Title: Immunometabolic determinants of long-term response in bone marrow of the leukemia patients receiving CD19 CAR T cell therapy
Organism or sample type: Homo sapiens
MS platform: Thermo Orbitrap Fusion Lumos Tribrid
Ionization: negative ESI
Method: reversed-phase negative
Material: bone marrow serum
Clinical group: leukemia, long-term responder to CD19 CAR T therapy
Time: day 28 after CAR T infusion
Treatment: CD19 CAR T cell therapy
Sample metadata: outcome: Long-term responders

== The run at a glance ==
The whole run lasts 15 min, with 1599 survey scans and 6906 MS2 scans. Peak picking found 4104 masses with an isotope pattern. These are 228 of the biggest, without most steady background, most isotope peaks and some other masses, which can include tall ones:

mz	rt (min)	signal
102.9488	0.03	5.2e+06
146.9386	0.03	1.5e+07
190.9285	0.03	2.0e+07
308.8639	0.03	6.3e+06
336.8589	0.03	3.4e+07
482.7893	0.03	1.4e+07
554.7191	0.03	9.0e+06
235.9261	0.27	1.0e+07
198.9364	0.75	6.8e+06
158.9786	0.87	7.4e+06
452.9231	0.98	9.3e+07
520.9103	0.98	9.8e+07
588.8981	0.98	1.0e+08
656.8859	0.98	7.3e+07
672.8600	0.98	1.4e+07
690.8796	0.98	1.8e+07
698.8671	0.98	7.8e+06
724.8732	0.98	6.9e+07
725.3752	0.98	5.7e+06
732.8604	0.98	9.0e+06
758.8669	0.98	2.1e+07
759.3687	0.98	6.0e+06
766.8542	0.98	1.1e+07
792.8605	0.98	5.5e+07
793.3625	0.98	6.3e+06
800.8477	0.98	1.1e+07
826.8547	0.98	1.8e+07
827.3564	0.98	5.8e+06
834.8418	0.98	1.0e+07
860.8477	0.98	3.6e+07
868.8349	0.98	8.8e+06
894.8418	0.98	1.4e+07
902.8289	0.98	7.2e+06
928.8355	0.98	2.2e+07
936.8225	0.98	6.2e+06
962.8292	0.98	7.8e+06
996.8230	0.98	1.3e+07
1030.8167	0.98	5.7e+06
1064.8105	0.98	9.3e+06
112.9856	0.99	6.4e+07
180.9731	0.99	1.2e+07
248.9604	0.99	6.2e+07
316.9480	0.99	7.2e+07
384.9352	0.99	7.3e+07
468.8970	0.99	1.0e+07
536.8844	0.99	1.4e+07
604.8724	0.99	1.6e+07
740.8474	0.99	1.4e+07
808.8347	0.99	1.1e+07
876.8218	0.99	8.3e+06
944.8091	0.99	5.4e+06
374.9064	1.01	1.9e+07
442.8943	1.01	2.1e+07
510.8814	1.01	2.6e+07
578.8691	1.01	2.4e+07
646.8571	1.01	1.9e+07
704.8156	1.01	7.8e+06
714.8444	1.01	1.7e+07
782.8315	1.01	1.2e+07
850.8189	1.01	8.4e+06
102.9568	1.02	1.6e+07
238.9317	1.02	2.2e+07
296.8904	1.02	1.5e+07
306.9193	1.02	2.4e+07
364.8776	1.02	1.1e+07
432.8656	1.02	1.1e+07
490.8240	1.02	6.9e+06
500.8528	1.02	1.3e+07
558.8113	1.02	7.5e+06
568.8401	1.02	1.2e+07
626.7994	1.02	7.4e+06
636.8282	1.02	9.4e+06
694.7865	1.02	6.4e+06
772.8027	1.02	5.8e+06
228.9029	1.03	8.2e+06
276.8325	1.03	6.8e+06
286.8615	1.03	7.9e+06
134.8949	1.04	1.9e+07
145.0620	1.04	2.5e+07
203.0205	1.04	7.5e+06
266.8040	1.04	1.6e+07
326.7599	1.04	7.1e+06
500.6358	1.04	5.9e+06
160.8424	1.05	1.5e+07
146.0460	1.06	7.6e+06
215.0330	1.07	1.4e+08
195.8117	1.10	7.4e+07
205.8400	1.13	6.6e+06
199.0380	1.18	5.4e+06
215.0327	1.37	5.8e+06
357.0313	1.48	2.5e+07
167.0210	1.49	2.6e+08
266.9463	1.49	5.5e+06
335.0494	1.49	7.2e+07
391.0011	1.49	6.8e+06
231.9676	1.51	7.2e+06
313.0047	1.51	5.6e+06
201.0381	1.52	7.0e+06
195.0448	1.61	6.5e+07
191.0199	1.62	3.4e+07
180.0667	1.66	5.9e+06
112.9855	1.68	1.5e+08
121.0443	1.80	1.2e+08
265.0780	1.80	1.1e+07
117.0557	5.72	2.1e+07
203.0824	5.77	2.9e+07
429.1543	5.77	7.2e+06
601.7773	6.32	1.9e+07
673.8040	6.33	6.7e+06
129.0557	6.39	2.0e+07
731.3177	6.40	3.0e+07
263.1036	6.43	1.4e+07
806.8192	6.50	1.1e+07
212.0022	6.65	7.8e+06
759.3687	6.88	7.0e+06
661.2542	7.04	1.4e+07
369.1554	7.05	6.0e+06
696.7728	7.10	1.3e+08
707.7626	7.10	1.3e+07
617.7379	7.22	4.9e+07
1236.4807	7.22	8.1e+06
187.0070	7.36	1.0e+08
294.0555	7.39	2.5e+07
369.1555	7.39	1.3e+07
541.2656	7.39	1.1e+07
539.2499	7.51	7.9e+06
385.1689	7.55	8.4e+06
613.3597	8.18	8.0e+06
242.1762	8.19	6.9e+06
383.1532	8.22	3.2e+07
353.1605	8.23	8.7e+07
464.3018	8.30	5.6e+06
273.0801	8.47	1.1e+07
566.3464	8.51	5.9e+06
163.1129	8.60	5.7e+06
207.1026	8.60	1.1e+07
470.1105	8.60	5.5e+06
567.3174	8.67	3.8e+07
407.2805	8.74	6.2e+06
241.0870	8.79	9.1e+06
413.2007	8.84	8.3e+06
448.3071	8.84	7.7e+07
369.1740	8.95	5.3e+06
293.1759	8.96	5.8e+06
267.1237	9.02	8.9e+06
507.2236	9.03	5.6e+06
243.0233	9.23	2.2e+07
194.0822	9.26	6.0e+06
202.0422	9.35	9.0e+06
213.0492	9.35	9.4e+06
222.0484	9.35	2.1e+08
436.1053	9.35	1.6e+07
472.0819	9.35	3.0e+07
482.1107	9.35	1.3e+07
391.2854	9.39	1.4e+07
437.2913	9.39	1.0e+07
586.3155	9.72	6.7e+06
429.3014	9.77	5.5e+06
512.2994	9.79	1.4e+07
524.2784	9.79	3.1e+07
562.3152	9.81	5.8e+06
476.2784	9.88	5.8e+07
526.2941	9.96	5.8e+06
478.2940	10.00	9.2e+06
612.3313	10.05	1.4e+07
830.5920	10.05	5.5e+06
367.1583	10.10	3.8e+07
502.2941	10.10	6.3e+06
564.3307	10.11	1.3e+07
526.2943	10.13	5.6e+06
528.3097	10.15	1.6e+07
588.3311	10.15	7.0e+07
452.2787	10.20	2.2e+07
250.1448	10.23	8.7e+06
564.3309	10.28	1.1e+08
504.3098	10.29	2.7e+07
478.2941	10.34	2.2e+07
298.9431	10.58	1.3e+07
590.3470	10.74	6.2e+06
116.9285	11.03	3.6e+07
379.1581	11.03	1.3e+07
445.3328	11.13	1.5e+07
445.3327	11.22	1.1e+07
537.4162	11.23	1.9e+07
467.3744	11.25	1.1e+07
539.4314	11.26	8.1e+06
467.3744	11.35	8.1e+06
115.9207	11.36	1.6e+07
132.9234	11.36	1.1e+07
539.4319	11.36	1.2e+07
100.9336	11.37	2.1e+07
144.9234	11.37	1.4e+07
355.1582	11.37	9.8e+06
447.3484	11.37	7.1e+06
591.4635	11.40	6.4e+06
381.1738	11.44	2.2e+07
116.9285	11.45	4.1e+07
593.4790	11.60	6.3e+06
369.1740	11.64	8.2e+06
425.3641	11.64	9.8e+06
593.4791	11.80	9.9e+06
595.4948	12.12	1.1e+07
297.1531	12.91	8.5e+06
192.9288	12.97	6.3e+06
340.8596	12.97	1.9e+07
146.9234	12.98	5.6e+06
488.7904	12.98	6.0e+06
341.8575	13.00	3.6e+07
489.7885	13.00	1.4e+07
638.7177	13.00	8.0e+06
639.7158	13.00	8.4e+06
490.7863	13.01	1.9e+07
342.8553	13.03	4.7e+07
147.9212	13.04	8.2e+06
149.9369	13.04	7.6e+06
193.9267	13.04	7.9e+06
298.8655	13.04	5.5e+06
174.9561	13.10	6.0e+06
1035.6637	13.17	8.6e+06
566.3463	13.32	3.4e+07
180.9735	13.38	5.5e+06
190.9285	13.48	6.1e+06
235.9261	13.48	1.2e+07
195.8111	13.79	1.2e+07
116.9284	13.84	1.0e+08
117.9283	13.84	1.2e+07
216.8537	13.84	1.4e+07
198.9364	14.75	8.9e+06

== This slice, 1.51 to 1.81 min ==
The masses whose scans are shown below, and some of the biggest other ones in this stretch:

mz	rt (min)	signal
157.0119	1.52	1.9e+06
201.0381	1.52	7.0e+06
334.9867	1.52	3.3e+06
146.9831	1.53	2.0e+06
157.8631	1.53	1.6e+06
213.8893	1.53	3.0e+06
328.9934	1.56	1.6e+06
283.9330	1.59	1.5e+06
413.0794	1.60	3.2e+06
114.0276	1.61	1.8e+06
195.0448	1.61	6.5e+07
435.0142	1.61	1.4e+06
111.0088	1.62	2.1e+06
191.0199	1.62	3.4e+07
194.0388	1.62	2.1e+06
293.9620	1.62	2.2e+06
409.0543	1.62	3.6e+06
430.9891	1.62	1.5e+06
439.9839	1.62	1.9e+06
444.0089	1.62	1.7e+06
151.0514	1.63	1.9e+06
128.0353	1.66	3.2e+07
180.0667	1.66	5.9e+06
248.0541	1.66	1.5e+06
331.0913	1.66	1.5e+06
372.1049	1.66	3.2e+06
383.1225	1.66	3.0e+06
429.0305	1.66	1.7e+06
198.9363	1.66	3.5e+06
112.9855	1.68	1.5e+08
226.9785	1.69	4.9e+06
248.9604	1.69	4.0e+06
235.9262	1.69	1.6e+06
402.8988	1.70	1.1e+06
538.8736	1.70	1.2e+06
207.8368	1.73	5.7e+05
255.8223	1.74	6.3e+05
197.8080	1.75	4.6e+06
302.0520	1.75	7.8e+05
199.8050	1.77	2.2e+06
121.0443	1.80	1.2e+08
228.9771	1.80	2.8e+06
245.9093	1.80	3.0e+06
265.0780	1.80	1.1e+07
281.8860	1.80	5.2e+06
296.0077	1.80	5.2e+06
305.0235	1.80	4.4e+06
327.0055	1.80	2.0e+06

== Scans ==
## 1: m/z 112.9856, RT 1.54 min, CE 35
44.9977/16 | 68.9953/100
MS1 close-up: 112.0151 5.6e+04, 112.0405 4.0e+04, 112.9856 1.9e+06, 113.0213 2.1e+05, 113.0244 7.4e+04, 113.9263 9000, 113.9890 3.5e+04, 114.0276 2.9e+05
Tentatively Trifluoroacetic acid, O=C(O)C(F)(F)F (C2HF3O2, [M-H]-). Class: Carboxylic acids and derivatives.
Candidates for C2HF3O2 [M-H]-, with the chance of each:
  0.63 Trifluoroacetic acid, O=C(O)C(F)(F)F
  0.37 none of these
Fragment ions:
  68.9953: CF3- loss of CO2

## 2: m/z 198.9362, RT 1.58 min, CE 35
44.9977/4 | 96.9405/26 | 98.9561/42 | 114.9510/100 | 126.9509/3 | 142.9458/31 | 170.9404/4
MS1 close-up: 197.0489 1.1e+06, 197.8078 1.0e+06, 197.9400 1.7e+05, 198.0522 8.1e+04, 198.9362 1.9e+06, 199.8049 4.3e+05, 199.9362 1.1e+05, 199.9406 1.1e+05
Reads as inorganic or metal-containing ion.

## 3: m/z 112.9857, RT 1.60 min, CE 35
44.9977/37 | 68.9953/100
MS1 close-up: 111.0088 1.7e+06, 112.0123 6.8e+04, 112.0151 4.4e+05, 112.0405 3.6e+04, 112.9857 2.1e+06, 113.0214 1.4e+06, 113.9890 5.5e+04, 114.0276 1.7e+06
Likely Trifluoroacetic acid, O=C(O)C(F)(F)F (C2HF3O2, [M-H]-). Class: Carboxylic acids and derivatives.
Candidates for C2HF3O2 [M-H]-, with the chance of each:
  0.81 Trifluoroacetic acid, O=C(O)C(F)(F)F
  0.19 none of these
Fragment ions:
  68.9953: CF3- loss of CO2

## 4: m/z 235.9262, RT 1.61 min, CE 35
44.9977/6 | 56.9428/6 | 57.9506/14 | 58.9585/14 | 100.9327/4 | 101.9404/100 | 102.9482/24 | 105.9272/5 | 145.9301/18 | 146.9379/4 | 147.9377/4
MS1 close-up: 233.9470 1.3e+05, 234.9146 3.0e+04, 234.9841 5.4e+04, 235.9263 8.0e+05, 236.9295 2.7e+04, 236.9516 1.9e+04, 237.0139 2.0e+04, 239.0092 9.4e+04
Reads as inorganic or metal-containing ion.

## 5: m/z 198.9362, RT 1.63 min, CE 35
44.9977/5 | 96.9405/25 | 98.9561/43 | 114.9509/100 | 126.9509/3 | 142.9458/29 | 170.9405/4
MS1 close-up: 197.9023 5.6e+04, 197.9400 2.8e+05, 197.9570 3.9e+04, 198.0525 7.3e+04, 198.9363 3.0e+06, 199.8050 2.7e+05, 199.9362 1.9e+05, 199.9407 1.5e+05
Reads as inorganic or metal-containing ion.

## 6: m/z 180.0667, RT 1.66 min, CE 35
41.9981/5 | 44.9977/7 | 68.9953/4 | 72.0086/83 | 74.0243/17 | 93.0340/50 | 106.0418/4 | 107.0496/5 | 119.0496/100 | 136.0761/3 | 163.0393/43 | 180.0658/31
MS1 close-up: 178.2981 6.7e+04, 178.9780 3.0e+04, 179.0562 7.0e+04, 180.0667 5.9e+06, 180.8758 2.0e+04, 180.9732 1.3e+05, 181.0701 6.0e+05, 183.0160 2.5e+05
[M-H]- of Tyrosine (C9H11NO3); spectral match. NC(Cc1ccc(O)cc1)C(=O)O. Compound class: Organic acids and derivatives > Carboxylic acids and derivatives.
Fragment ions:
  180.0658: C9H10NO3- precursor
  163.0393: C9H7O3- loss of NH3
  119.0496: C8H7O- loss of CH3NO2
  107.0496: C7H7O- from *Cc1ccc(O)cc1
  93.0340: C6H5O- from *c1ccc(O)cc1
  74.0243: C2H4NO2- glycinate
  72.0086: C2H2NO2-
  44.9977: CHO2-
  41.9981: CNO-

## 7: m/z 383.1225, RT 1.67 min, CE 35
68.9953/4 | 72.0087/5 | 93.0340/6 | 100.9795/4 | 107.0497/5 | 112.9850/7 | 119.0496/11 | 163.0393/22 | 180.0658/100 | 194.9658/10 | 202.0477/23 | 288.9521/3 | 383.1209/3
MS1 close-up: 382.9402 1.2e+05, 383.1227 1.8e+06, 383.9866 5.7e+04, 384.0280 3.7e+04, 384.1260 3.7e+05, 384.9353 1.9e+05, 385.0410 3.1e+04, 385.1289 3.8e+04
Appears at about the same time as scan 6, and the two masses fit one molecule, C9H11NO3, as [M-H]- there and [2M+Na-2H]- here. [2M+Na-2H]- of C9H11NO3. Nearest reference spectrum Tyrosine, NC(Cc1ccc(O)cc1)C(=O)O; the fit is partial, so an isomer is as likely. Class: Organic acids and derivatives / Carboxylic acids and derivatives.
Fragment ions:
  383.1209: C18H20N2NaO6- precursor
  202.0477: C9H9NNaO3-
  180.0658: C9H10NO3-
  163.0393: C9H7O3-
  119.0496: C8H7O-
  93.0340: C6H5O-
  72.0087: C2H2NO2-

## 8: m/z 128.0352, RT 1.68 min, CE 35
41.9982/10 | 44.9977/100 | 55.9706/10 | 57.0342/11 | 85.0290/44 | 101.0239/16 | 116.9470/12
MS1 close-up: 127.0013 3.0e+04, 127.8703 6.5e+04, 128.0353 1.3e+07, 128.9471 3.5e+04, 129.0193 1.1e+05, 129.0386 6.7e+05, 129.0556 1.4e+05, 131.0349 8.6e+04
Ion formula C5H6NO3-; adduct and structure open. Class: Carboxylic acids and derivatives. A better scan would help confirm this.
Fragment ions:
  101.0239: C4H5O3- loss of HCN
  85.0290: C4H5O2- loss of HNCO
  57.0342: C3H5O- loss of C2HNO2
  44.9977: CHO2- loss of C4H5NO
  41.9982: CNO- loss of C4H6O2

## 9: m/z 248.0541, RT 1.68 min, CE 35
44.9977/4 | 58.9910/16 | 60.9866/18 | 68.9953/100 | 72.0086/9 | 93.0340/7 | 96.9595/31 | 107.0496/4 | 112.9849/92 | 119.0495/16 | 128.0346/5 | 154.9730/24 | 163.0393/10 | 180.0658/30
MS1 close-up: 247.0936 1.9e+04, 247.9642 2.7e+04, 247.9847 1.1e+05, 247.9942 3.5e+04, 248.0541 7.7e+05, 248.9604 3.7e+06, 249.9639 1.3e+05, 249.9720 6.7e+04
Elutes with scan 6, and together they fit one molecule, C9H11NO3, as [M-H]- there and [M-H+HCOONa]- here. So this ion is probably C10H11NNaO5-.
Fragment ions:
  180.0658: C9H10NO3- loss of CHNaO2
  163.0393: C9H7O3- loss of CH4NNaO2
  128.0346: C5H6NO3-
  119.0495: C8H7O-
  112.9849: C2H2NaO4-
  107.0496: C7H7O-
  93.0340: C6H5O-
  72.0086: C2H2NO2-
  68.9953: CH2NaO2-

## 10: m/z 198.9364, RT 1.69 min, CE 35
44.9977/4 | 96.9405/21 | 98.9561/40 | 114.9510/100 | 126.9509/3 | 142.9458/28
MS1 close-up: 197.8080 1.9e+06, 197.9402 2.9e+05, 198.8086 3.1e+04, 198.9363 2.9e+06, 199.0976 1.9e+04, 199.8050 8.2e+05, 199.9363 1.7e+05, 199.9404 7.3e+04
Reads as inorganic or metal-containing ion.

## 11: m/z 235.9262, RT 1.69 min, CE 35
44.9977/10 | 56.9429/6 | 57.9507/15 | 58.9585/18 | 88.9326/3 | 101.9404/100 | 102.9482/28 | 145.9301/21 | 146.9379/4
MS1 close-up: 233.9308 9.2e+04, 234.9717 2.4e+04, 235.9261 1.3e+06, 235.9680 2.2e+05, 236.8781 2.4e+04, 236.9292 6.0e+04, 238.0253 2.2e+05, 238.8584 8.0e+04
Reads as inorganic or metal-containing ion.

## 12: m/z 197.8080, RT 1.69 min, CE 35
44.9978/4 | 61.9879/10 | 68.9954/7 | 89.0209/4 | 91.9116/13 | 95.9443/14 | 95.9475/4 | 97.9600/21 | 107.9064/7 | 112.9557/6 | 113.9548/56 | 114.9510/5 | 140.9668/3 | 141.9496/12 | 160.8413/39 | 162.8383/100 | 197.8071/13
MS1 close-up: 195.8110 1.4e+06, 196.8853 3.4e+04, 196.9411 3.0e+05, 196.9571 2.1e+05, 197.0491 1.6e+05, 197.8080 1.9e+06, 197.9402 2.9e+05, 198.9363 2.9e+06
Reads as inorganic or metal-containing ion.

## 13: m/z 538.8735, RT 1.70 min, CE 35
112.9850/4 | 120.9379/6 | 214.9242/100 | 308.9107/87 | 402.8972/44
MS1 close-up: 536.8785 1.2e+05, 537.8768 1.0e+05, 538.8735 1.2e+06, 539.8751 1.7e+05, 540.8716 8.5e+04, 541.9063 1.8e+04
Reads as inorganic or metal-containing ion.

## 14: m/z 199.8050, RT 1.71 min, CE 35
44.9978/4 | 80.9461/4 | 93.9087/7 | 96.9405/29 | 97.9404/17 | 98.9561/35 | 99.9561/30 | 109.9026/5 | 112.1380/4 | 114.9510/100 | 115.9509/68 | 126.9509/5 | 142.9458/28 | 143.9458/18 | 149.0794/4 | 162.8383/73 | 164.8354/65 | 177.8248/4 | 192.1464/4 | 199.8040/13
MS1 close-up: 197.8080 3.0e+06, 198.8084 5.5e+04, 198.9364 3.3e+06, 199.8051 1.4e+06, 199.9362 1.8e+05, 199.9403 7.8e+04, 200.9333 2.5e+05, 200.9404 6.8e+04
Reads as inorganic or metal-containing ion.

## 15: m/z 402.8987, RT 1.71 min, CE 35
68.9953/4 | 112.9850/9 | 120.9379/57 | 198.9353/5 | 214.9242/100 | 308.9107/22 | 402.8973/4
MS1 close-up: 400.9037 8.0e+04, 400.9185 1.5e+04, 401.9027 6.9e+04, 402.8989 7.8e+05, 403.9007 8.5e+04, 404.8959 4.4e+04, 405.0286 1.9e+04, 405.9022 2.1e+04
Reads as inorganic or metal-containing ion.

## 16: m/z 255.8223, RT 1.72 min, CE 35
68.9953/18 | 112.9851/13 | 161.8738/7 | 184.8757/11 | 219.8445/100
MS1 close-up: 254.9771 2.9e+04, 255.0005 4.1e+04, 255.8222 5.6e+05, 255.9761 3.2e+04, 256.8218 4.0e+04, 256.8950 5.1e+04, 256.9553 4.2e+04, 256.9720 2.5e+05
Reads as inorganic or metal-containing ion.

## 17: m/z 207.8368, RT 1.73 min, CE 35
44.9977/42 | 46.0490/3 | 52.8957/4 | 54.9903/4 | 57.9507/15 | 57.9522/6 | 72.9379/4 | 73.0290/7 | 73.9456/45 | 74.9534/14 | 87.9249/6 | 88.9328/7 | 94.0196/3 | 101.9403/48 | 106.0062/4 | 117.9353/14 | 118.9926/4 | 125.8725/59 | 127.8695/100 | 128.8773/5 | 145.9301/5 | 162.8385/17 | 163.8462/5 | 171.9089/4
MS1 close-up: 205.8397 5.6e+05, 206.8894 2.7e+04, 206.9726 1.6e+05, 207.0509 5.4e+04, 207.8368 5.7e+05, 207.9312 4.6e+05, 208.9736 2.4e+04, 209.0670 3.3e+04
Reads as inorganic or metal-containing ion.

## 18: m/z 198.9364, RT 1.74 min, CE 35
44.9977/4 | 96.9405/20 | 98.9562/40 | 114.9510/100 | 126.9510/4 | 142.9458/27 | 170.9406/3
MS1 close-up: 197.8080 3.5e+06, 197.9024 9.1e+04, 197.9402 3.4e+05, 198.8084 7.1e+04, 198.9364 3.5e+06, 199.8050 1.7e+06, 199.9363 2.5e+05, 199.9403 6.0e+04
Reads as inorganic or metal-containing ion.

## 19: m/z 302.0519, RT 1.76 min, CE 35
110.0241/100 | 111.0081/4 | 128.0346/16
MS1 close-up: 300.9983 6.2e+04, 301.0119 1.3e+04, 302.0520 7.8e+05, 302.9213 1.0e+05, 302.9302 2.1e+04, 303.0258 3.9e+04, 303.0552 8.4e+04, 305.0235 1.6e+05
Likely formula C11H13NO9 ([M-H]-, ion C11H12NO9-). Class: Carboxylic acids and derivatives.
Candidates for C11H13NO9 [M-H]-, with the chance of each:
  0.12 O=C(O)CCC(C(=O)O)N1C(=O)CC(O)(CC(=O)O)C1=O
  0.11 O=C(O)C=C(CC(=O)NC(CCC(=O)O)C(=O)O)C(=O)O (in silico)
  0.77 none of these
Fragment ions:
  128.0346: C5H6NO3-
  111.0081: C5H3O3-
  110.0241: C5H4NO2-

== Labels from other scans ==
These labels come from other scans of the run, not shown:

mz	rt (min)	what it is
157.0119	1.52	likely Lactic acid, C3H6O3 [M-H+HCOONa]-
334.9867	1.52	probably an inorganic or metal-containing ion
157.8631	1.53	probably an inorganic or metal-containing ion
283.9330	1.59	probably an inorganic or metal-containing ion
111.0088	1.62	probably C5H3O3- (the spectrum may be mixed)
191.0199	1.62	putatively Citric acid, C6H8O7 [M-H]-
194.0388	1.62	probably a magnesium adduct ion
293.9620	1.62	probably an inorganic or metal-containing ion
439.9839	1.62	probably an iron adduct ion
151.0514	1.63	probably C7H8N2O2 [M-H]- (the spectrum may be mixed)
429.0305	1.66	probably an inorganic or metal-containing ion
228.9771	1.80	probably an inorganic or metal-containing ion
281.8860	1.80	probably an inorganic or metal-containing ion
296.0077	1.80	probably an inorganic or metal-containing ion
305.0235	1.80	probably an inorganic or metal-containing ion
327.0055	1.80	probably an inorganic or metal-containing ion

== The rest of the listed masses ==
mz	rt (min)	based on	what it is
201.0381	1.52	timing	probably [2M+Na-2H]- of the molecule that gives 157.0119 (likely Lactic acid)
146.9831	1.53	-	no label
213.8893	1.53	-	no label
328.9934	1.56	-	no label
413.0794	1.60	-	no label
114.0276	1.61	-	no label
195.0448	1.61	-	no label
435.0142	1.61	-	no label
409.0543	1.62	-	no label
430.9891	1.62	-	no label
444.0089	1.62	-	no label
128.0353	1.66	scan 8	probably C5H6NO3-
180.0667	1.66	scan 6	putatively Tyrosine, C9H11NO3 [M-H]-
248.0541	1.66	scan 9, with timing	probably [M-H+HCOONa]- of the molecule that gives 180.0667 (putatively Tyrosine)
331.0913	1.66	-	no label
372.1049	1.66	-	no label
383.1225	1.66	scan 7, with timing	probably [2M+Na-2H]- of the molecule that gives 180.0667 (putatively Tyrosine)
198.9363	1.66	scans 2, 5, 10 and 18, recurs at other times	probably an inorganic or metal-containing ion (perhaps background, or a peak's tail)
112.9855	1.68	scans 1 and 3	likely Trifluoroacetic acid, C2HF3O2 [M-H]-, usually a lab contaminant
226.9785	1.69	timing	probably [2M-H]- of the molecule that gives 112.9855 (likely Trifluoroacetic acid), usually a lab contaminant
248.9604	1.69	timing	probably [2M+Na-2H]- of the molecule that gives 112.9855 (likely Trifluoroacetic acid), usually a lab contaminant
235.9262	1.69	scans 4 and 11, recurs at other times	probably an inorganic or metal-containing ion (perhaps background, or a peak's tail)
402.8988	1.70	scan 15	probably an inorganic or metal-containing ion
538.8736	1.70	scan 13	probably an inorganic or metal-containing ion
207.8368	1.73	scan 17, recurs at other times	probably an inorganic or metal-containing ion (perhaps background, or a peak's tail)
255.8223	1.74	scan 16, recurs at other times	probably an inorganic or metal-containing ion (perhaps background, or a peak's tail)
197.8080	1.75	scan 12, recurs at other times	probably an inorganic or metal-containing ion (perhaps background, or a peak's tail)
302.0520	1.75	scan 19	probably C11H13NO9 [M-H]-
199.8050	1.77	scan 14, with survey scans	probably an isotope peak of 197.8080
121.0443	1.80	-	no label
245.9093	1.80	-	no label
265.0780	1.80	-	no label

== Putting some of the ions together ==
- At 1.52 min, 2 masses probably come from one molecule, likely Lactic acid (C3H6O3): 157.0119 [M-H+HCOONa]- and 201.0381 [2M+Na-2H]-.
- At 1.66 min, 3 masses probably come from one molecule, putatively Tyrosine (C9H11NO3): 180.0667 [M-H]-, 248.0541 [M-H+HCOONa]- and 383.1225 [2M+Na-2H]-.
- At 1.68 min, 3 masses probably come from one molecule, likely Trifluoroacetic acid (C2HF3O2), usually a lab contaminant: 112.9855 [M-H]-, 226.9785 [2M-H]- and 248.9604 [2M+Na-2H]-.